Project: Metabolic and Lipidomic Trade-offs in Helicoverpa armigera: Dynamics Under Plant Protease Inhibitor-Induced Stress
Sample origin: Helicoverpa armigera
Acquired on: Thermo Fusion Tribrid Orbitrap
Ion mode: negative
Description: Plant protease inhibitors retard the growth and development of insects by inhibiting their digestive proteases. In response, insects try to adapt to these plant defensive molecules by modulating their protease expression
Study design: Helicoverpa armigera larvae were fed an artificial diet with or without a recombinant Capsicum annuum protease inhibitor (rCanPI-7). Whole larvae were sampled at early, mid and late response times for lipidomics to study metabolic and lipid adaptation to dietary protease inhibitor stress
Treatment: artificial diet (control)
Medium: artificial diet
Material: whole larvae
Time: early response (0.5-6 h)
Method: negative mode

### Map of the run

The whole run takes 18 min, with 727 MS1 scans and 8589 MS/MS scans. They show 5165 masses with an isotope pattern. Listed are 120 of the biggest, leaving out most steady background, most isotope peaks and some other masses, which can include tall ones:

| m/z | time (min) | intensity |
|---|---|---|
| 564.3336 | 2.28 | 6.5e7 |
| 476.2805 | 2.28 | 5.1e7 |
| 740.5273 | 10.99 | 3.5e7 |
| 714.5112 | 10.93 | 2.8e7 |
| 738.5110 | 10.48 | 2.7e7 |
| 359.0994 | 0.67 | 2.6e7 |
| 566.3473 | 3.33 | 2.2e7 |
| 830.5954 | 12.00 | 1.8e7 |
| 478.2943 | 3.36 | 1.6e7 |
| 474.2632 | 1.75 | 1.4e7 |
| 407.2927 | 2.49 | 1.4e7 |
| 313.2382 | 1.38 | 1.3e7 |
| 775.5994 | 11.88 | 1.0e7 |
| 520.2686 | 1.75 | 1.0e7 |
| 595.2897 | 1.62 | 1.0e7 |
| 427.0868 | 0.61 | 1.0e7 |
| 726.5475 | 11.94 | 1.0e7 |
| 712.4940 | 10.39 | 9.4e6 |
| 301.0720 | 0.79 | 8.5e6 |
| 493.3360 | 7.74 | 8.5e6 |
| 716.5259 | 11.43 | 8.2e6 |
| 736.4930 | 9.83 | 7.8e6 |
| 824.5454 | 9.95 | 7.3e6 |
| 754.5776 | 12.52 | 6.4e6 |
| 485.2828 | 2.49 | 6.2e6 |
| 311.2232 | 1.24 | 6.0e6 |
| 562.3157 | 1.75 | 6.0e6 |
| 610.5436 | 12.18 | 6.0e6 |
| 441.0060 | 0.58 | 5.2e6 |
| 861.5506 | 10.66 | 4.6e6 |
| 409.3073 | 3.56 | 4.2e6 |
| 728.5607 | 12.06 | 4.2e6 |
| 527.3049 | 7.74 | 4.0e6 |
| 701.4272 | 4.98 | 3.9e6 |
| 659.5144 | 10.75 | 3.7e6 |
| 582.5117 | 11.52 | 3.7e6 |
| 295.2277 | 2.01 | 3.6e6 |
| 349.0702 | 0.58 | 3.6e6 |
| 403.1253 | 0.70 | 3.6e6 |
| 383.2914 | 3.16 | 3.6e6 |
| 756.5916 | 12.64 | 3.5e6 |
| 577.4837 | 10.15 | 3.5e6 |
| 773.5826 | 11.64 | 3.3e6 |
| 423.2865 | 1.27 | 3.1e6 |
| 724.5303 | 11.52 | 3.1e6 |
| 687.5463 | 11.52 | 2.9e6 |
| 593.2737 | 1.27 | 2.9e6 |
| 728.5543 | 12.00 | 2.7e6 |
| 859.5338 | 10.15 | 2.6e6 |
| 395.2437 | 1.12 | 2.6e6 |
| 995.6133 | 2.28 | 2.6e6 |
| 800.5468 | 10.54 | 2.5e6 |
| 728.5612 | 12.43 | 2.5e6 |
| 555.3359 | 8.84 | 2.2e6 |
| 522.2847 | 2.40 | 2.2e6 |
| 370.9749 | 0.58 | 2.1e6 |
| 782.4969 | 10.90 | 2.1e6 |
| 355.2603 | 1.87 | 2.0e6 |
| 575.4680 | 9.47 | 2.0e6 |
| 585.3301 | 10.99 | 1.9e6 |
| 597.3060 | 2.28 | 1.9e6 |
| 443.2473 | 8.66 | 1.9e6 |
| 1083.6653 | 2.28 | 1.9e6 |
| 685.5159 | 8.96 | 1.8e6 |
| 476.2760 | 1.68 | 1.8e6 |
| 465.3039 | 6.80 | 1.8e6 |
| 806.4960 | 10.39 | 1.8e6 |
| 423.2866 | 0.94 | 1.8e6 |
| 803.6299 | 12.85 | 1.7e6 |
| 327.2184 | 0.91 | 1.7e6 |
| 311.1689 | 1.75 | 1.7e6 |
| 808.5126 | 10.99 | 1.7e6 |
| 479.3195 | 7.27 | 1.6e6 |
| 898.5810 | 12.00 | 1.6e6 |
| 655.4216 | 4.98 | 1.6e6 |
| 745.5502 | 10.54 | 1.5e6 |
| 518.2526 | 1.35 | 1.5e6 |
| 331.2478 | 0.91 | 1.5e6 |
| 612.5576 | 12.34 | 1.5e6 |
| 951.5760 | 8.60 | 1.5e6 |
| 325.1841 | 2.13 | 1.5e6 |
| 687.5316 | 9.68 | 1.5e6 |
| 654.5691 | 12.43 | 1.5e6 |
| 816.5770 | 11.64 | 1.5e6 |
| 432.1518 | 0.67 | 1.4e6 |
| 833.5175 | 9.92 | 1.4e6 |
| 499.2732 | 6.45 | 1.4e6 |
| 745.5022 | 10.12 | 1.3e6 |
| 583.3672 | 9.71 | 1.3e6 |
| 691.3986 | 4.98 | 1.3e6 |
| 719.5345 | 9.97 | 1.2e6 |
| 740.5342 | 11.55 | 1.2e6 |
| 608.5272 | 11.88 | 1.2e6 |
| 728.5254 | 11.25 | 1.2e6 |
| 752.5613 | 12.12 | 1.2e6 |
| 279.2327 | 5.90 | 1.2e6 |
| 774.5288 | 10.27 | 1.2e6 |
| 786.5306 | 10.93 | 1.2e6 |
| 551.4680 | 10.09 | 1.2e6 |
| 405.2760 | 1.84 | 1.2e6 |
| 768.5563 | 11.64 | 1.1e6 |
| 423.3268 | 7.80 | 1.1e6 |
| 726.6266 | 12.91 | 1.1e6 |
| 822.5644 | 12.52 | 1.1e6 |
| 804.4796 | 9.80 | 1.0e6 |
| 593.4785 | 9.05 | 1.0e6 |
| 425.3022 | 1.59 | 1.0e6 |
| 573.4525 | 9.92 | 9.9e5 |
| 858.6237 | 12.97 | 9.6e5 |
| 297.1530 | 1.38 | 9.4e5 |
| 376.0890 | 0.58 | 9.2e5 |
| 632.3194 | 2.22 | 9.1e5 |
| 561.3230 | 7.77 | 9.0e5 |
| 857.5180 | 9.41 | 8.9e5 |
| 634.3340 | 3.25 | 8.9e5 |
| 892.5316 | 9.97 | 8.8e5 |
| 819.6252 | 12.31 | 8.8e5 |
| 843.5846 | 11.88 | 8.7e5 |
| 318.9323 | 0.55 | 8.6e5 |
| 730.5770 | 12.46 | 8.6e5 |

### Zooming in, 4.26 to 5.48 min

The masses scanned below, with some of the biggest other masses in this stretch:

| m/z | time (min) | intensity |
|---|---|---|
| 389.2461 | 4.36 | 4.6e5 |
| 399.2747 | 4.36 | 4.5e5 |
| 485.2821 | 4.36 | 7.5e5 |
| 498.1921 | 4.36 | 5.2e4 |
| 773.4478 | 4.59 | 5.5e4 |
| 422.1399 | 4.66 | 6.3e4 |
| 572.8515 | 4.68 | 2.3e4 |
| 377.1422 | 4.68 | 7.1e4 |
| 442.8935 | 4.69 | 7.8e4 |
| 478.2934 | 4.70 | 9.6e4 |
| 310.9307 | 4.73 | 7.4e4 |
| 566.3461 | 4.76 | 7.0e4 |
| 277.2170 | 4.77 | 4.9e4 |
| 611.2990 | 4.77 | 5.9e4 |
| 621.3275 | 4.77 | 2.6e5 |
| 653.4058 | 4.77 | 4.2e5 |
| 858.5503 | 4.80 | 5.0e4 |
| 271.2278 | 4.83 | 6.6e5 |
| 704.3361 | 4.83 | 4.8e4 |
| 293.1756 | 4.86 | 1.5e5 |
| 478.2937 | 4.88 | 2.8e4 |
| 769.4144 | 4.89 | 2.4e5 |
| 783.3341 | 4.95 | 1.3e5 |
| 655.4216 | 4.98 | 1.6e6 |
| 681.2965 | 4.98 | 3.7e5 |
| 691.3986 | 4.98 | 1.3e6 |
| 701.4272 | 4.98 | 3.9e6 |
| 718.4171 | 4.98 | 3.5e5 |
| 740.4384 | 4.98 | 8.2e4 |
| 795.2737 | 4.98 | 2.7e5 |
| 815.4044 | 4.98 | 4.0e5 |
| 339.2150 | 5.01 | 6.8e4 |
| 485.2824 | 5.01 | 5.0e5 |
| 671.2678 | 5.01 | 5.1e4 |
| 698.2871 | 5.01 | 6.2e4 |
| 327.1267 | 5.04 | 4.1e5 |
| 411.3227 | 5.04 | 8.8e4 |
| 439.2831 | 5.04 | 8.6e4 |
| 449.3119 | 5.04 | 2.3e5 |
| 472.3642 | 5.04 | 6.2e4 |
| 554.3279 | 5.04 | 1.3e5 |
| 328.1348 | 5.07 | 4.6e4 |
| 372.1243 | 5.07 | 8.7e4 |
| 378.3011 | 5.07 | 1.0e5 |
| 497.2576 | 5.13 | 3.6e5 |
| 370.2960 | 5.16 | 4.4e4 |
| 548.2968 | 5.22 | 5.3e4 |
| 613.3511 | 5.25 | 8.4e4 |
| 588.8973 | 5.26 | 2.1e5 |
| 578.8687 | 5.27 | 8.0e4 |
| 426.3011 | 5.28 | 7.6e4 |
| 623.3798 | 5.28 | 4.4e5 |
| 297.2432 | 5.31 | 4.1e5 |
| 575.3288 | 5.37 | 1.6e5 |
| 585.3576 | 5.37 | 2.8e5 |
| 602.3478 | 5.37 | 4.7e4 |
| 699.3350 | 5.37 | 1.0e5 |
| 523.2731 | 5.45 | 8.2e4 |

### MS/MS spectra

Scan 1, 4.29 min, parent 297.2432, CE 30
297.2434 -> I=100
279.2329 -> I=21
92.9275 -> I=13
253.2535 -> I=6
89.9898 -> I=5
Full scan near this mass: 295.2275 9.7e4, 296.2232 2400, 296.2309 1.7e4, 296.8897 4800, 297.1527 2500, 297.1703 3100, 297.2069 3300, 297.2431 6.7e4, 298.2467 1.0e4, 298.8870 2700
Ion formula C18H33O3-; adduct and structure open. Confidence 1.00. Likely class: Fatty Acyls.
Peak assignments:
  253.2535 C17H33O- (loss of CO2)
  279.2329 C18H31O2- (loss of H2O)
  297.2434 C18H33O3- (precursor)

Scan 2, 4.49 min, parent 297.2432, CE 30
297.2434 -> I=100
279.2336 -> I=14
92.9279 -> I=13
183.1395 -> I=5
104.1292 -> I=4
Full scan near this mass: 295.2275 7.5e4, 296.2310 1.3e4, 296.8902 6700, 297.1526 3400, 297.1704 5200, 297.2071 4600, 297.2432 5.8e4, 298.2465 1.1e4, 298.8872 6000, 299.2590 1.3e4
Ion formula C18H33O3-; adduct and structure open. Confidence 0.99.
Peak assignments:
  183.1395 C11H19O2-
  279.2336 C18H31O2- (loss of H2O)
  297.2434 C18H33O3- (precursor)

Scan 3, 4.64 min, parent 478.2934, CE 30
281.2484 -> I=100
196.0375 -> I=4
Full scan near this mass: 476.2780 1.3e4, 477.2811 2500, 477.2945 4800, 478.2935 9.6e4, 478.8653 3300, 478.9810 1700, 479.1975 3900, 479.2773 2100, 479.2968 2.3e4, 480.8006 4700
LPE 18:1, C23H46NO7P, [M-H]-; lysophosphatidylethanolamine by its class-specific fragments.
Peak assignments:
  196.0375 C5H11NO5P-
  281.2484 C18H33O2-

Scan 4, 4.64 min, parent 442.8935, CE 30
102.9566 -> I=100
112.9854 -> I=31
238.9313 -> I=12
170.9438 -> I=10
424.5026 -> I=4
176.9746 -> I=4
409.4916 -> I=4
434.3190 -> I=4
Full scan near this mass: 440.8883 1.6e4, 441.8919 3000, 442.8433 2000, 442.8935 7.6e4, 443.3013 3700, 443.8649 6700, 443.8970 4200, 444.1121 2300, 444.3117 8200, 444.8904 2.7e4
Likely inorganic or metal-containing ion. Confidence 0.80.

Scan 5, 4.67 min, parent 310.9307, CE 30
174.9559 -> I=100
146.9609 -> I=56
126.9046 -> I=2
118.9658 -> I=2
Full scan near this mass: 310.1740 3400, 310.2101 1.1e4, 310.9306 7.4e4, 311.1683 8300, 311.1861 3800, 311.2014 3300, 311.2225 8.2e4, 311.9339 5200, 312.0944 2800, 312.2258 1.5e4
Likely inorganic or metal-containing ion. Confidence 0.80. The spectrum may be mixed.

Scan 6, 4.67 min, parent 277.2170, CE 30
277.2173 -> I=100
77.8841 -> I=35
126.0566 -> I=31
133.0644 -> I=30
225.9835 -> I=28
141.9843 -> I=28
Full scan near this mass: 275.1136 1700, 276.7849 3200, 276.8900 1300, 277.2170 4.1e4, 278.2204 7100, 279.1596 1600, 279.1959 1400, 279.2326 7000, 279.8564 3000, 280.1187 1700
Tentative composition C18H29O2-. A better scan would help confirm this.

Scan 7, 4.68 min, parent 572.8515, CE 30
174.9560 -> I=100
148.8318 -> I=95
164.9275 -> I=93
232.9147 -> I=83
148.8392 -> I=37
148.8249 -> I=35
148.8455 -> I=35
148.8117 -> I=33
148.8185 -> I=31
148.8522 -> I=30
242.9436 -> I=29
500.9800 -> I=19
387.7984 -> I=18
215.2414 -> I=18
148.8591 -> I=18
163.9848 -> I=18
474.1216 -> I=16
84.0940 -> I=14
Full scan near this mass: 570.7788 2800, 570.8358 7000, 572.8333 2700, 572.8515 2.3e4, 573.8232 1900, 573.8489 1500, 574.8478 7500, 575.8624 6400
Likely inorganic or metal-containing ion. Confidence 0.80.

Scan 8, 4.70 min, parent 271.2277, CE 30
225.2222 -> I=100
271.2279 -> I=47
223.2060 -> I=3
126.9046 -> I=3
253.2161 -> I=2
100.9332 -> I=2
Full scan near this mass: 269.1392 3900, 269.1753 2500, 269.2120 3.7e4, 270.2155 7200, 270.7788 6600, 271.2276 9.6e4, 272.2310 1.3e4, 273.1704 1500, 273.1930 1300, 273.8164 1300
Ion formula C16H31O3-; adduct and structure open. Confidence 1.00.
Peak assignments:
  225.2222 C15H29O- (loss of CH2O2)
  271.2279 C16H31O3- (precursor)

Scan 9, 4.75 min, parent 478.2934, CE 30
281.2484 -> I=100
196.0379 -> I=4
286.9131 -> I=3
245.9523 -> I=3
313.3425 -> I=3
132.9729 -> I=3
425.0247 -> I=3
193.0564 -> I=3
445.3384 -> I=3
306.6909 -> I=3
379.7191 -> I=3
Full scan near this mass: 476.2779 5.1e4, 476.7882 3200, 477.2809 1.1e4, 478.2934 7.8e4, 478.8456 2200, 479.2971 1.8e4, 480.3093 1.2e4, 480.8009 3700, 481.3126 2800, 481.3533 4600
lysophosphatidylethanolamine; LPE 18:1; C23H46NO7P; [M-H]-. The chain is known only by its carbons and double bonds.
Peak assignments:
  196.0379 C5H11NO5P-
  281.2484 C18H33O2-

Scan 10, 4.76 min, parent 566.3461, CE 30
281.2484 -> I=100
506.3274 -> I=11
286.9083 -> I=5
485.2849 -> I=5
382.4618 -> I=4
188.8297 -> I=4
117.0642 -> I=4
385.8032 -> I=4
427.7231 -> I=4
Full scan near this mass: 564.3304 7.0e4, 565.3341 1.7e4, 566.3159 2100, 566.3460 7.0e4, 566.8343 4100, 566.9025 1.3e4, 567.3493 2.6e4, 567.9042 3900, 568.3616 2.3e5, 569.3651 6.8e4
[M+HCOO]- of LPC 18:1, C26H52NO7P (rule-based lipid annotation).
Peak assignments:
  281.2484 C18H33O2-

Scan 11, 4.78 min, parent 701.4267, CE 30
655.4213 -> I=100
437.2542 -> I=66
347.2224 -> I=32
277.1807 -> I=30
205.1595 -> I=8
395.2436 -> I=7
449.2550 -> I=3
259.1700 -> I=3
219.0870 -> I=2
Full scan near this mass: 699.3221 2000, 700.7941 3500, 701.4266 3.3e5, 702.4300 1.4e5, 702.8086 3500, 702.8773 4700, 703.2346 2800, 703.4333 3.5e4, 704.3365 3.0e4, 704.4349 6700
Ion formula C40H61O10-; adduct and structure open. Confidence 0.98.
Peak assignments:
  205.1595 C14H21O-
  277.1807 C17H25O3-
  347.2224 C21H31O4-
  395.2436 C22H35O6-
  437.2542 C24H37O7-
  655.4213 C39H59O8- (loss of CH2O2)

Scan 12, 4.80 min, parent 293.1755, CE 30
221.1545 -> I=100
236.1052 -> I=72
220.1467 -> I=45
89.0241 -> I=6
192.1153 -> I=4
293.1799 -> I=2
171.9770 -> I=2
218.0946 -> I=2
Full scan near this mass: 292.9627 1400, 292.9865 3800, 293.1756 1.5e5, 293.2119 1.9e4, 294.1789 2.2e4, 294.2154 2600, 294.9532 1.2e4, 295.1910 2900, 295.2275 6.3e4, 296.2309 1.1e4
Precursor ion composition C17H25O4-; no structure assigned.
Peak assignments:
  89.0241 C3H5O3-
  220.1467 C14H20O2-•
  221.1545 C14H21O2- (loss of C3H4O2)
  236.1052 C13H16O4-•

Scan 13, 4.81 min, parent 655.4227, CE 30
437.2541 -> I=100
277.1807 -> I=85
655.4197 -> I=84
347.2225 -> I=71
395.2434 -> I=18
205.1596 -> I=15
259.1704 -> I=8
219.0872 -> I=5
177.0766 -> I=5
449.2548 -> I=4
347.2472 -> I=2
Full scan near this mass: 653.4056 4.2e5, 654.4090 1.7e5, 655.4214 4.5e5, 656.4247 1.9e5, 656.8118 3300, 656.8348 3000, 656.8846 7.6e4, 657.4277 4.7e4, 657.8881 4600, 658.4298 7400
Comes out with scan 11, and the two masses fit one molecule, C39H60O8, as [M+HCOO]- there and [M-H]- here. That would make the ion C39H59O8-.
Possible structures for C39H60O8 [M-H]- (probability):
  0.55 CC(C)(C)c1cc(CCC(=O)OCC(CO)(CO)COC(=O)CCc2cc(C(C)(C)C)c(O)c(C(C)(C)C)c2)cc(C(C)(C)C)c1O
  0.45 not listed
Peak assignments:
  177.0766 C7H13O5-
  205.1596 C14H21O-
  219.0872 C9H15O6-
  259.1704 C17H23O2-
  277.1807 C17H25O3-
  347.2225 C21H31O4-
  395.2434 C22H35O6-
  437.2541 C24H37O7-
  655.4197 C39H59O8- (precursor)

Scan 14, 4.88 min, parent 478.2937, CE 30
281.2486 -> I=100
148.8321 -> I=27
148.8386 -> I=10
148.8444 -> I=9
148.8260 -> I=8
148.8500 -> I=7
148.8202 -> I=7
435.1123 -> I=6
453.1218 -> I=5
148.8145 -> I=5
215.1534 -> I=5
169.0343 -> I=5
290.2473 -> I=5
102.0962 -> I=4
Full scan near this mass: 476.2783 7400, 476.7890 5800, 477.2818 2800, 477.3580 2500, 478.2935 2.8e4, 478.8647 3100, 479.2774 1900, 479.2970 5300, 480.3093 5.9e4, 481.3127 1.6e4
Likely formula C23H46NO7P ([M-H]-, ion C23H45NO7P-). Confidence 0.98. Likely class: Glycerophospholipids.
Peak assignments:
  281.2486 C18H33O2-

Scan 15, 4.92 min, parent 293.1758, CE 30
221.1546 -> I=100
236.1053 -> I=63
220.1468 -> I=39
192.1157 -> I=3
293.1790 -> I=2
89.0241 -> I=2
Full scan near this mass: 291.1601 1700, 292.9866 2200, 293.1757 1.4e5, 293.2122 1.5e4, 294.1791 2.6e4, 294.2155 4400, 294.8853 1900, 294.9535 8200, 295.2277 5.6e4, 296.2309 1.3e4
Formula only (level 4): ion C17H25O4-; adduct uncertain.
Peak assignments:
  220.1468 C14H20O2-•
  221.1546 C14H21O2- (loss of C3H4O2)
  236.1053 C13H16O4-•
  293.1790 C17H25O4- (precursor)

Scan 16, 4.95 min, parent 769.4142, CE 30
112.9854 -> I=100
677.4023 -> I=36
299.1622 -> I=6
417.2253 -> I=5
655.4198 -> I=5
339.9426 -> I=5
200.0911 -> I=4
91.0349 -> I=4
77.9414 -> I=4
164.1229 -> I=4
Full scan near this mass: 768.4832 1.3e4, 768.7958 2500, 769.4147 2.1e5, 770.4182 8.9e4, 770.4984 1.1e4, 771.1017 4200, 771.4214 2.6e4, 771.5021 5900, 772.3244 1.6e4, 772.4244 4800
Ion formula C41H60F3O10-; adduct and structure open. This ion alone may not settle the call. Confidence 0.98.
Peak assignments:
  112.9854 C2F3O2-

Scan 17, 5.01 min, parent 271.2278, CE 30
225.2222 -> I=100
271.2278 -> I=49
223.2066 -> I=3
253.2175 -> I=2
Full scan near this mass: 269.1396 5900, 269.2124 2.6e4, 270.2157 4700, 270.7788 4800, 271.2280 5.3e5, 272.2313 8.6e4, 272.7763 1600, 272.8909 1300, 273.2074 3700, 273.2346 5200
Ion formula C16H31O3-; adduct and structure open. Confidence 1.00.
Peak assignments:
  225.2222 C15H29O- (loss of CH2O2)
  271.2278 C16H31O3- (precursor)

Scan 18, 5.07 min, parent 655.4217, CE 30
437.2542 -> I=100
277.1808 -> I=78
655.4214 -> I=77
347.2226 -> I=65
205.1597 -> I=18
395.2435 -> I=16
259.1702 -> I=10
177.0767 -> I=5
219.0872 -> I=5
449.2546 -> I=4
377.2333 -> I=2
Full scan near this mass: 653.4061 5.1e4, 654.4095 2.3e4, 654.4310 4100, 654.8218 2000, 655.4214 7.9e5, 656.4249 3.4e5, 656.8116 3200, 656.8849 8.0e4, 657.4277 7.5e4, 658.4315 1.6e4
This mass peaks at the same time as that of scan 11, and together they fit one molecule, C39H60O8, as [M+HCOO]- there and [M-H]- here. So this ion is probably C39H59O8-.
Peak assignments:
  177.0767 C7H13O5-
  205.1597 C14H21O-
  219.0872 C9H15O6-
  259.1702 C17H23O2-
  277.1808 C17H25O3-
  347.2226 C21H31O4-
  395.2435 C22H35O6-
  437.2542 C24H37O7-
  655.4214 C39H59O8- (precursor)

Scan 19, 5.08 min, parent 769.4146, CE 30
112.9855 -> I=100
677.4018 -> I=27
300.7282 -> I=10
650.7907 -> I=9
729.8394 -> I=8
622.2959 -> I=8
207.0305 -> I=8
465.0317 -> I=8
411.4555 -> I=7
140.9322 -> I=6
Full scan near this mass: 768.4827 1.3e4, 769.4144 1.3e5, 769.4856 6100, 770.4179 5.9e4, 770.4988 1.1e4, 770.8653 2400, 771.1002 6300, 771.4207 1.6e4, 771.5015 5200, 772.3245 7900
Ion formula C41H60F3O10-; adduct and structure open. Confidence 0.98. Likely class: Benzene and substituted derivatives. This ion alone may not settle the call.
Peak assignments:
  112.9855 C2F3O2-
  677.4018 C39H56F3O6- (loss of C2H4O4)

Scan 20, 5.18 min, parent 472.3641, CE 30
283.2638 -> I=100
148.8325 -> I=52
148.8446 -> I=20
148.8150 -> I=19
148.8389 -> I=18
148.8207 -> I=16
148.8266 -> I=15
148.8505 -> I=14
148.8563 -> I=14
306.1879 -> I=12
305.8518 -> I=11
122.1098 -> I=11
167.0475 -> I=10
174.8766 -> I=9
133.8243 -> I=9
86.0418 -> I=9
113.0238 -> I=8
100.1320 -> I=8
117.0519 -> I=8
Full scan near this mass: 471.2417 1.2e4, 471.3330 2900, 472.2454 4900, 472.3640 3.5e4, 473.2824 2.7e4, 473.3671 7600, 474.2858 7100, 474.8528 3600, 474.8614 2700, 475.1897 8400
Tentative composition C26H50NO6-. Some main peaks are unassigned, so the spectrum may be mixed.

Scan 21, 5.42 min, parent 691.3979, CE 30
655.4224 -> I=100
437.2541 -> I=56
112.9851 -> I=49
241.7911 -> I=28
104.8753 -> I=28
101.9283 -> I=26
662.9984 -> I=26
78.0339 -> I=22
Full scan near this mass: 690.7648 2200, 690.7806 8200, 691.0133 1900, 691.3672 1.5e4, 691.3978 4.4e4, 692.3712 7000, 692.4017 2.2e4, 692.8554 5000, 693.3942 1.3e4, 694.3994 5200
This mass peaks at the same time as that of scan 13, and together they fit one molecule, C39H60O8, as [M-H]- there and [M+Cl]- here. So this ion is probably C39H60ClO8-.

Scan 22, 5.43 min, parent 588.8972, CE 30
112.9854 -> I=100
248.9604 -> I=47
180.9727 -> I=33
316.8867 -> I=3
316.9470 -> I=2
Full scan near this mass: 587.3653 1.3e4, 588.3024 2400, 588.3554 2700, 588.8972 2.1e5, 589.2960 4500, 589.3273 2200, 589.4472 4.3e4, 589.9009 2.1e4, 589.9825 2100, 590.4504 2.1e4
Likely inorganic or metal-containing ion. Confidence 0.80.

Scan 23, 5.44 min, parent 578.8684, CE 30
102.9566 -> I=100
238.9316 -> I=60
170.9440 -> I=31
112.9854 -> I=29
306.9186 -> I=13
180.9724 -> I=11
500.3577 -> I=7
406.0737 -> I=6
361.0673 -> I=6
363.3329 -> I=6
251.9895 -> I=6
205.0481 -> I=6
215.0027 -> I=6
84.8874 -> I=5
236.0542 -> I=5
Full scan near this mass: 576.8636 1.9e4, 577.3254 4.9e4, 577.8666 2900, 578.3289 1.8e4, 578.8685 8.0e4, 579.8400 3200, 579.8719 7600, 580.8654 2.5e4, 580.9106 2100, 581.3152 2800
Likely inorganic or metal-containing ion. Confidence 0.80.

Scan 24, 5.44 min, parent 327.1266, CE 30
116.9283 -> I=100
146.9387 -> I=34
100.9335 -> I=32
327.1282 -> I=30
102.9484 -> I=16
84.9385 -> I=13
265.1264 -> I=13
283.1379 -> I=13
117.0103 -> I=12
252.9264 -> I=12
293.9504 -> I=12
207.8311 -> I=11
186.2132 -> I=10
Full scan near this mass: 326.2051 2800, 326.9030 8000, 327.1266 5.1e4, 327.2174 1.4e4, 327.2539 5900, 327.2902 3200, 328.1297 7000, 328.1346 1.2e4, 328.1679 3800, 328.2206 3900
Likely iron adduct ion: FeC15H27O4-. Confidence 0.77.

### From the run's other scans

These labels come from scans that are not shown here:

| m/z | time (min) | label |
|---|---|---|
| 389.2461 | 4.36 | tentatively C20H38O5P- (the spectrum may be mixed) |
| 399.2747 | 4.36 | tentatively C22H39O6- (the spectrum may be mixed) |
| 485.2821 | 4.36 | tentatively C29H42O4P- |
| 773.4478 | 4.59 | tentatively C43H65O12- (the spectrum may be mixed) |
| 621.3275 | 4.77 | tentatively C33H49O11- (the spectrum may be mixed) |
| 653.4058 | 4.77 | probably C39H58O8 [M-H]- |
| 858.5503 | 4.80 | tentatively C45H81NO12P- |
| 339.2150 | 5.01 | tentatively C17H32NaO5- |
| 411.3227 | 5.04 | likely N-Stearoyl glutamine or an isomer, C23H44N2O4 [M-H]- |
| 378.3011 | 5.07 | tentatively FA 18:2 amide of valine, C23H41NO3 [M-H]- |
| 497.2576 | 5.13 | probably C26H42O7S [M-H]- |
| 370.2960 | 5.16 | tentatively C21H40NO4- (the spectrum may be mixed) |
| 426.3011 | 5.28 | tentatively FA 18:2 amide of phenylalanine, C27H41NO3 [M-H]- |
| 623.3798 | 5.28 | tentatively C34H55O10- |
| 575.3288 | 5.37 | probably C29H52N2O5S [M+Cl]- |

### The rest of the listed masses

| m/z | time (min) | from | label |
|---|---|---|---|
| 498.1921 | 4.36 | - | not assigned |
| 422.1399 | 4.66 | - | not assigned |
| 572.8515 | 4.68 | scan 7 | probably an inorganic or metal-containing ion |
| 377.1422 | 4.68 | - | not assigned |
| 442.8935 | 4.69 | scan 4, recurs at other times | probably an inorganic or metal-containing ion (perhaps background, or a peak's tail) |
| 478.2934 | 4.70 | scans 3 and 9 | LPE 18:1, C23H46NO7P [M-H]- |
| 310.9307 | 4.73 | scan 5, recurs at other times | probably an inorganic or metal-containing ion (perhaps background, or a peak's tail) |
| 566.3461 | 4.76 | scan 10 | LPC 18:1, C26H52NO7P [M+HCOO]- |
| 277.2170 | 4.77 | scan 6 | tentatively C18H29O2- |
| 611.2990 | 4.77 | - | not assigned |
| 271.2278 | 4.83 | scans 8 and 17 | C16H31O3- |
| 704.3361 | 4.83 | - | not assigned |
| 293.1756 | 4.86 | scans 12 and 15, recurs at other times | C17H25O4- (perhaps background, or a peak's tail) |
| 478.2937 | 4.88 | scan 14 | probably C23H46NO7P [M-H]- |
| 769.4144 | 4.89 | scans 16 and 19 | probably C41H60F3O10- |
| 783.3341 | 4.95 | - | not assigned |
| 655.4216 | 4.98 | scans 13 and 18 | probably C39H60O8 [M-H]- |
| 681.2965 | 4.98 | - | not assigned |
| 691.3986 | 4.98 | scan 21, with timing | probably [M+Cl]- of the molecule that gives 655.4216 (C39H60O8) |
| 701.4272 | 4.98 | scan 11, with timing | probably [M+HCOO]- of the molecule that gives 655.4216 (C39H60O8) |
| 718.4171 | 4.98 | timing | probably [M+NO3]- of the molecule that gives 655.4216 (C39H60O8) |
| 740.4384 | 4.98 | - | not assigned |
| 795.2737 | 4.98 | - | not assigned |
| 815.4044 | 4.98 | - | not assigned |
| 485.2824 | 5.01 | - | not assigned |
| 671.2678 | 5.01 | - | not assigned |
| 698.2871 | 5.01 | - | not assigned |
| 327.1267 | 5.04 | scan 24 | probably an iron adduct ion |
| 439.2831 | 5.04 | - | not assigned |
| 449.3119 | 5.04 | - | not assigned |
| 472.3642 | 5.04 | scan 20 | tentatively C26H50NO6- (the spectrum may be mixed) |
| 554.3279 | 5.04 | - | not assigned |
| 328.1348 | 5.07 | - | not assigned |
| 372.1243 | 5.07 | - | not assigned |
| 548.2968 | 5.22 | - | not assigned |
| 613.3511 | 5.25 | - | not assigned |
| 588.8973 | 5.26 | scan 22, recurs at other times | probably an inorganic or metal-containing ion (perhaps background, or a peak's tail) |
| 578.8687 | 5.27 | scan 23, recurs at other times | probably an inorganic or metal-containing ion (perhaps background, or a peak's tail) |
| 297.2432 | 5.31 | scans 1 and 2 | C18H33O3- |
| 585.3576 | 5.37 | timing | probably [M+HCOO]- of the molecule that gives 575.3288 (C29H52N2O5S) |
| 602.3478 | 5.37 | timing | probably [M+NO3]- of the molecule that gives 575.3288 (C29H52N2O5S) |
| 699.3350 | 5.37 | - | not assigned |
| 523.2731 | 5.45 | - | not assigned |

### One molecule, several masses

- At 4.98 min, 4 masses probably come from one molecule, C39H60O8: 655.4216 [M-H]-, 701.4272 [M+HCOO]-, 691.3986 [M+Cl]- and 718.4171 [M+NO3]-.
- At 5.37 min, 3 masses probably come from one molecule, C29H52N2O5S: 575.3288 [M+Cl]-, 585.3576 [M+HCOO]- and 602.3478 [M+NO3]-.